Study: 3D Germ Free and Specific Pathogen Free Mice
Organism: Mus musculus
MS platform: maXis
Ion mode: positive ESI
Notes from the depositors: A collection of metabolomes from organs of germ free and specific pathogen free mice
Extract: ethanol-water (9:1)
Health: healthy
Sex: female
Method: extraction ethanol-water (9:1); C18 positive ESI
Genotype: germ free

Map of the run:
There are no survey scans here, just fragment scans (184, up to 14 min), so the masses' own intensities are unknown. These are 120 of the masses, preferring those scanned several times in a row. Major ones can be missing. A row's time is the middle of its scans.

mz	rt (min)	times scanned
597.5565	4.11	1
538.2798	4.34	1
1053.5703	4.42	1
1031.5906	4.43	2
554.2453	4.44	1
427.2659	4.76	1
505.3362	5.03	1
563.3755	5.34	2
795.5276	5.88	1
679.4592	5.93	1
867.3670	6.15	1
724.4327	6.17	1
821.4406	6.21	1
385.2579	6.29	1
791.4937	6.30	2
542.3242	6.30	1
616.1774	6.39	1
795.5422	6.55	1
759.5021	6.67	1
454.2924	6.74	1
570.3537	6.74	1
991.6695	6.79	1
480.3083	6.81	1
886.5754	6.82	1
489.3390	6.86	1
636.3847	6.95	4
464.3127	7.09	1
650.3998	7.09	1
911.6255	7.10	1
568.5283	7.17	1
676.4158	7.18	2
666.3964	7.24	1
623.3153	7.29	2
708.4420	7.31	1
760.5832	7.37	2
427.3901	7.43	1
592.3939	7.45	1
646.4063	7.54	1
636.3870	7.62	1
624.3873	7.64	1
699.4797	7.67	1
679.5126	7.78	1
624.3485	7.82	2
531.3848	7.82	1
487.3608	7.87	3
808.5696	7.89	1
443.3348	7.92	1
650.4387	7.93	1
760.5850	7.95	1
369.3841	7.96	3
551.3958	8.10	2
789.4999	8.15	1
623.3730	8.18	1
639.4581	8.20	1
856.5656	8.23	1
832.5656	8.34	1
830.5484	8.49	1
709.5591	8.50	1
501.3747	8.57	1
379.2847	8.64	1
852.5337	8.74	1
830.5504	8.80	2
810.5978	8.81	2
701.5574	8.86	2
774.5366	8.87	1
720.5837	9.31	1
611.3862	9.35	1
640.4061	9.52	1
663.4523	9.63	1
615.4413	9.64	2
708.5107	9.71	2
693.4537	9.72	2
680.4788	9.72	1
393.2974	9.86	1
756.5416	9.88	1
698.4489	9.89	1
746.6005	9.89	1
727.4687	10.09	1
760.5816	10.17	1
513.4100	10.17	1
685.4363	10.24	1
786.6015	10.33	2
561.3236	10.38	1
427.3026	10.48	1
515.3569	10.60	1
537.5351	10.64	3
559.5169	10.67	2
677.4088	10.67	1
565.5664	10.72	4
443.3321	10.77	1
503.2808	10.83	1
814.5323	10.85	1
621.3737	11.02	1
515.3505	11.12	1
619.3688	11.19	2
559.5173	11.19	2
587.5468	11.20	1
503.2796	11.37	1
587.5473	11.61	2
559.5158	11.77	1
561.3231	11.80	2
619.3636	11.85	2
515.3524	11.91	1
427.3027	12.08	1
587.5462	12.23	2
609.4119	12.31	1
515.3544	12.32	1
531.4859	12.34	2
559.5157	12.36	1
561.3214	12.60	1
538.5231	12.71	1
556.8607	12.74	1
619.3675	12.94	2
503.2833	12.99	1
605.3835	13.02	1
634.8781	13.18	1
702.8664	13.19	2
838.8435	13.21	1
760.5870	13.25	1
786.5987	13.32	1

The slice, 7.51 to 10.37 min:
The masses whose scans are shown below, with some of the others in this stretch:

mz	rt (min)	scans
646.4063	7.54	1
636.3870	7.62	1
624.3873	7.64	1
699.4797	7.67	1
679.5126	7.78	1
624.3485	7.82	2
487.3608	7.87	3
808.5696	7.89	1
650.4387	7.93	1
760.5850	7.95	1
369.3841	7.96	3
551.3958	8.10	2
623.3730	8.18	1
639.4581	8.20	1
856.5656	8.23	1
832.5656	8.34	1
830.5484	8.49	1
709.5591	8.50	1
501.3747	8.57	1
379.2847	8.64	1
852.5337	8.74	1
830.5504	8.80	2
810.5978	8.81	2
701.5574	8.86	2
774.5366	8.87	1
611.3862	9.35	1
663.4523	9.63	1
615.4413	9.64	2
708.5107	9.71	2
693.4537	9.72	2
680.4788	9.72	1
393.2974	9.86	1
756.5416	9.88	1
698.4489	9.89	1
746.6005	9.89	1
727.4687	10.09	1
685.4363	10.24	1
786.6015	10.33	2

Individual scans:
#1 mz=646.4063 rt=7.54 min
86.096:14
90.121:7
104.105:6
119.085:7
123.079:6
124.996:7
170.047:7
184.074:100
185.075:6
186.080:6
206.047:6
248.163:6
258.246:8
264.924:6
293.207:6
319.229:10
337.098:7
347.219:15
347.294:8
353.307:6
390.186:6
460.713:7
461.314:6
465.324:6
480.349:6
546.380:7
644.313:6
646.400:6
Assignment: Likely the lipid PS 27:1 (C33H62NO10P, [M+H-H2O]+).
Peak assignments: 546.380 C32H52NO6+ | 480.349 C31H46NO3+ | 390.186 C14H33NO9P+ | 353.307 C22H41O3+ | 347.294 C23H39O2+ | 337.098 C20H18O3P+ | 319.229 C20H31O3+ | 119.085 C9H11+ | 86.096 C5H12N+

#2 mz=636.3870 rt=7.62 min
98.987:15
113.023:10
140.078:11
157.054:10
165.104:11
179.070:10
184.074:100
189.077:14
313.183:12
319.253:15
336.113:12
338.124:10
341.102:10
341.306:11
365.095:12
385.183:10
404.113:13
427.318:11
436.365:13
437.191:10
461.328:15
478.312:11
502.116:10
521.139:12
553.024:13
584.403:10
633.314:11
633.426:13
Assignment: Tentative composition C31H59NO10P+. This scan alone may not settle the call.

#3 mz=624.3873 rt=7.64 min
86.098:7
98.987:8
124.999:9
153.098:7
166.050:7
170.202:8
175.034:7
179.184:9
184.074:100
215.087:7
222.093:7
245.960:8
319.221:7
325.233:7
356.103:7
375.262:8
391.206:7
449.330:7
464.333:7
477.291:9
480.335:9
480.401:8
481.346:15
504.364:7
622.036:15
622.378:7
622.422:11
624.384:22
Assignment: Likely the lipid PS 24:0 (C30H58NO10P, [M+H]+).
Peak assignments: 481.346 C28H50O4P+ | 166.050 C8H8NO3+

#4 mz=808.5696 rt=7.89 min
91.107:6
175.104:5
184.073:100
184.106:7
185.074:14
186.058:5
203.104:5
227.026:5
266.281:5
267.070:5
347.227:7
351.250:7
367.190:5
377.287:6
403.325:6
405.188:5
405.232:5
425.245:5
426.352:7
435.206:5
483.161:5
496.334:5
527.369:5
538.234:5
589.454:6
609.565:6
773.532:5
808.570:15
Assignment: Ion C42H83NO11P+, likely [M+H]+ of C42H82NO11P; structure open. Likely class: Glycerophospholipids.
Candidates, with the chance of each: 0.48 CCCCCCCCCCCCCCCC(=O)OCC(COP(=O)([O-])OCC[N+](C)(C)C)OC(=O)CCCCCCCC1OOC(CCCCCCCC)O1 as [M+H]+ | 0.04 CCCCCCCCCCCCCCCC(=O)OCC(COP(=O)(O)OCC[N+](C)(C)C)OC(=O)CCCCCCCC1OOOC1CCCCCCCC as [M]+ | 0.48 other
Peak assignments: 808.570 C42H83NO11P+ (precursor) | 773.532 C42H78O10P+ (H2O + NH3 lost) | 527.369 C26H56O8P+ | 435.206 C27H32O3P+ | 405.188 C15H34O10P+

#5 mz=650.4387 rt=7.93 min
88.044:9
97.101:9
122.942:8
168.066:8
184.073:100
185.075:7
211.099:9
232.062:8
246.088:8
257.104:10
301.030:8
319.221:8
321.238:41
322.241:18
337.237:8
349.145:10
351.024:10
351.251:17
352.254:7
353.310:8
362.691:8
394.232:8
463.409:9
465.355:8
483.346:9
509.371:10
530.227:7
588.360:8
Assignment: Likely the lipid PC 25:1;O (C33H64NO9P, [M+H]+).
Peak assignments: 465.355 C28H49O5+ | 337.237 C20H33O4+ | 246.088 C10H17NO4P+ | 232.062 C12H10NO4+ | 168.066 C8H10NO3+ | 97.101 C7H13+

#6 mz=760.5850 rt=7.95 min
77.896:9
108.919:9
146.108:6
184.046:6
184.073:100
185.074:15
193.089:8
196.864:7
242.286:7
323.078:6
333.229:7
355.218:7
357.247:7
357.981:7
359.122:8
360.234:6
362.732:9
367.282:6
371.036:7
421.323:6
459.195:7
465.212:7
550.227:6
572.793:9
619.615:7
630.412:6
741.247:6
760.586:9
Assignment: PC 34:1, C42H82NO8P, [M+H]+; phosphatidylcholine by its class-specific fragments.
Peak assignments: 760.586 C42H83NO8P+ (precursor) | 360.234 C25H30NO+ | 242.286 C16H36N+

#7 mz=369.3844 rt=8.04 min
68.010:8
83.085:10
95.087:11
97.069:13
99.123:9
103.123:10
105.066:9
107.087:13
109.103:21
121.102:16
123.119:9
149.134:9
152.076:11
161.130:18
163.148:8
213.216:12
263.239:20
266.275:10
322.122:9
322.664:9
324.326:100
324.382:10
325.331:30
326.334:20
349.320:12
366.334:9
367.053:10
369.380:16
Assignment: Tentative composition C23H49N2O+.

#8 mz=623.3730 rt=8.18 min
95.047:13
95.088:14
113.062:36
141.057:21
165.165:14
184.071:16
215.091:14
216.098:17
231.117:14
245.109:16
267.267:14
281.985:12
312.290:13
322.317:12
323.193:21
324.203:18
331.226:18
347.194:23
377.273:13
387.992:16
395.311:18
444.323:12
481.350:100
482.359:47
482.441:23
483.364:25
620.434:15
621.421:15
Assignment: Small ions: 165.165 C12H21+. No formula scored well. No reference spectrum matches.

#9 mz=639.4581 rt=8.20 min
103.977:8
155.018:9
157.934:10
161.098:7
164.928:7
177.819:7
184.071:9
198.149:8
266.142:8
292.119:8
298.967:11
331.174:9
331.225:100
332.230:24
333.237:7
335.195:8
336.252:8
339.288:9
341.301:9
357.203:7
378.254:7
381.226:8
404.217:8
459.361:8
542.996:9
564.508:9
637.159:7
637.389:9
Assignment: Tentative composition C38H64NaO6+. This scan alone may not settle the call.
Peak assignments: 459.361 C31H48NaO+ | 357.203 C20H30NaO4+

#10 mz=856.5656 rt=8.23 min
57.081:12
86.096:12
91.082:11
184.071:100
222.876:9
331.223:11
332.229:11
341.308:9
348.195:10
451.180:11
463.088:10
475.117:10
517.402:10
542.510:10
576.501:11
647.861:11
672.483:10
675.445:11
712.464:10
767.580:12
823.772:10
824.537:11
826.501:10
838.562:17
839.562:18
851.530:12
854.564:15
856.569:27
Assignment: Tentative composition C46H83NO11P+. This scan alone may not settle the call.

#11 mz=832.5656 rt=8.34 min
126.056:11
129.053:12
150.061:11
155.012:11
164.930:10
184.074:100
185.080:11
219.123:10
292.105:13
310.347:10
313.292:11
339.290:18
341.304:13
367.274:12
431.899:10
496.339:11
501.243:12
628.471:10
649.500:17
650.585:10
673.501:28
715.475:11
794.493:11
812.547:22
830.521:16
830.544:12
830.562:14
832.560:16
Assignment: Ion C44H83NO11P+, likely [M+H]+ of C44H82NO11P; structure open. This scan alone may not settle the call.
Candidates for C44H82NO11P [M+H]+, with the chance of each: 0.15 p-isopgf2-pc, CCCCCCCCCCCCCCCC(=O)OCC(COP(=O)([O-])OCC[N+](C)(C)C)OC(=O)CCCC=CCC1C(O)CC(O)C1C=CC(O)CCCCC | 0.85 other
Peak assignments: 832.560 C44H83NO11P+ (precursor) | 715.475 C38H70NO9P+• | 649.500 C39H69O7+ | 628.471 C35H67NO6P+ | 496.339 C24H51NO7P+ | 341.304 C21H41O3+ | 339.290 C21H39O3+ | 310.347 C21H44N+ | 219.123 C10H19O5+

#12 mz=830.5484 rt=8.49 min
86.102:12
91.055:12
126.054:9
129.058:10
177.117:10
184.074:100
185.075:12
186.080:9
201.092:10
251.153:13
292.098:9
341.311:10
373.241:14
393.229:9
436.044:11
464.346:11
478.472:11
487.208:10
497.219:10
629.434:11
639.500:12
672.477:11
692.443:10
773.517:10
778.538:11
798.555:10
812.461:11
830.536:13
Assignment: Tentative composition C44H81NO11P+. This scan alone may not settle the call.
Peak assignments: 773.517 C41H76NO10P+• | 487.208 C23H36O9P+ | 373.241 C26H31NO+• | 292.098 C18H14NO3+ | 251.153 C14H21NO3+• | 201.092 C13H13O2+ | 129.058 C9H7N+• | 126.054 C6H8NO2+

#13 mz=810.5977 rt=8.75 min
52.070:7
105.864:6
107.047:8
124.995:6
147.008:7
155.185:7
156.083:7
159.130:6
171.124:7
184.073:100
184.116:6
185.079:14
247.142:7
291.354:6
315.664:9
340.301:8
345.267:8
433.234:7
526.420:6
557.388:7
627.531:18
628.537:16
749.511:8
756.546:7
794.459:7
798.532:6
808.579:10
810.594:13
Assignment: Lipid: PC 38:4 (C46H84NO8P, [M+H]+).
Peak assignments: 810.594 C46H85NO8P+ (precursor) | 627.531 C41H71O4+ | 526.420 C27H61NO6P+ | 433.234 C21H38O7P+ | 340.301 C24H38N+

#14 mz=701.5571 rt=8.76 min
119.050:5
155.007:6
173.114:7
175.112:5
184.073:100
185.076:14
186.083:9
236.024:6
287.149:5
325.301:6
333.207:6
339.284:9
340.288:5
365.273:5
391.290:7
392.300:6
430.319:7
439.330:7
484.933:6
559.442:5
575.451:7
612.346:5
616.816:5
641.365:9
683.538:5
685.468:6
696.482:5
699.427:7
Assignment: Level 3: SM 34:2;O2 | C39H77N2O6P | [M+H]+. Only the total of carbons and double bonds is known.
Peak assignments: 439.330 C21H48N2O5P+ | 175.112 C12H15O+

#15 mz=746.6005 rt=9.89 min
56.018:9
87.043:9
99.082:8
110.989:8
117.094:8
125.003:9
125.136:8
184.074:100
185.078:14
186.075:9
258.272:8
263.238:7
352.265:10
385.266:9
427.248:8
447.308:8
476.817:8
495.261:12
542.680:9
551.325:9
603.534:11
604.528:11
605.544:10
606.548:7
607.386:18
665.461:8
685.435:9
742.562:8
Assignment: [M+H]+ of PC O-34:1, C42H84NO7P (rule-based lipid annotation). Only the total of carbons and double bonds is known.
Peak assignments: 606.548 C38H72NO4+ | 603.534 C39H71O4+ | 352.265 C24H34NO+ | 263.238 C18H31O+ | 87.043 C4H7O2+

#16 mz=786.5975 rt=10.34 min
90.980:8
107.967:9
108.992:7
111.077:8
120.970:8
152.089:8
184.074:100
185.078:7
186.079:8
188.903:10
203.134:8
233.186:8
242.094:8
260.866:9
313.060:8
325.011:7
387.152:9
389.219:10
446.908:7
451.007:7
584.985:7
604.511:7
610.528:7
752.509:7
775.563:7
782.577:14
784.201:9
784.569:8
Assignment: PC 36:2, C44H84NO8P, [M+H]+; phosphatidylcholine by its class-specific fragments.
Peak assignments: 242.094 C11H17NO3P+

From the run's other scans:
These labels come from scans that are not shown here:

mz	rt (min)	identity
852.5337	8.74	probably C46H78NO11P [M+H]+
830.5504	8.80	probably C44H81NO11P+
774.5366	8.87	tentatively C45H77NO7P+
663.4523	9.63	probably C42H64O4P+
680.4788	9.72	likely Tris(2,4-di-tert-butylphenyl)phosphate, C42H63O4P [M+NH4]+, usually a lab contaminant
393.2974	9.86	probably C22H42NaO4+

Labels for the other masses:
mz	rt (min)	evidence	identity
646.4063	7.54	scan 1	likely PS 27:1, C33H62NO10P [M+H-H2O]+
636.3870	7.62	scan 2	tentatively C31H59NO10P+
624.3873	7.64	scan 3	likely PS 24:0, C30H58NO10P [M+H]+
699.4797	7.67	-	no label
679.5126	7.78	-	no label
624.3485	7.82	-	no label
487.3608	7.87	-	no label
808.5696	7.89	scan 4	probably C42H82NO11P [M+H]+
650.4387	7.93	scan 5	likely PC 25:1;O, C33H64NO9P [M+H]+
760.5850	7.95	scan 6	PC 34:1, C42H82NO8P [M+H]+
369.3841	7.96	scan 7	tentatively C23H49N2O+
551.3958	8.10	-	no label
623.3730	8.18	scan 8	no label
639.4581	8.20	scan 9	tentatively C38H64NaO6+
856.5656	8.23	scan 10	tentatively C46H83NO11P+
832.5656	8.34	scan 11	probably C44H82NO11P [M+H]+
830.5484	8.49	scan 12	tentatively C44H81NO11P+
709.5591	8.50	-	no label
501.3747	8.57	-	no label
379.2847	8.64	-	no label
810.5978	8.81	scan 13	PC 38:4, C46H84NO8P [M+H]+
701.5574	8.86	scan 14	SM 34:2;O2, C39H77N2O6P [M+H]+
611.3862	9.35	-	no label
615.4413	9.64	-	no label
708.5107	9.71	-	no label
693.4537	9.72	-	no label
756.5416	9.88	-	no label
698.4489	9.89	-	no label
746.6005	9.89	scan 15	PC O-34:1, C42H84NO7P [M+H]+
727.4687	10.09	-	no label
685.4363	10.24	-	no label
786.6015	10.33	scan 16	PC 36:2, C44H84NO8P [M+H]+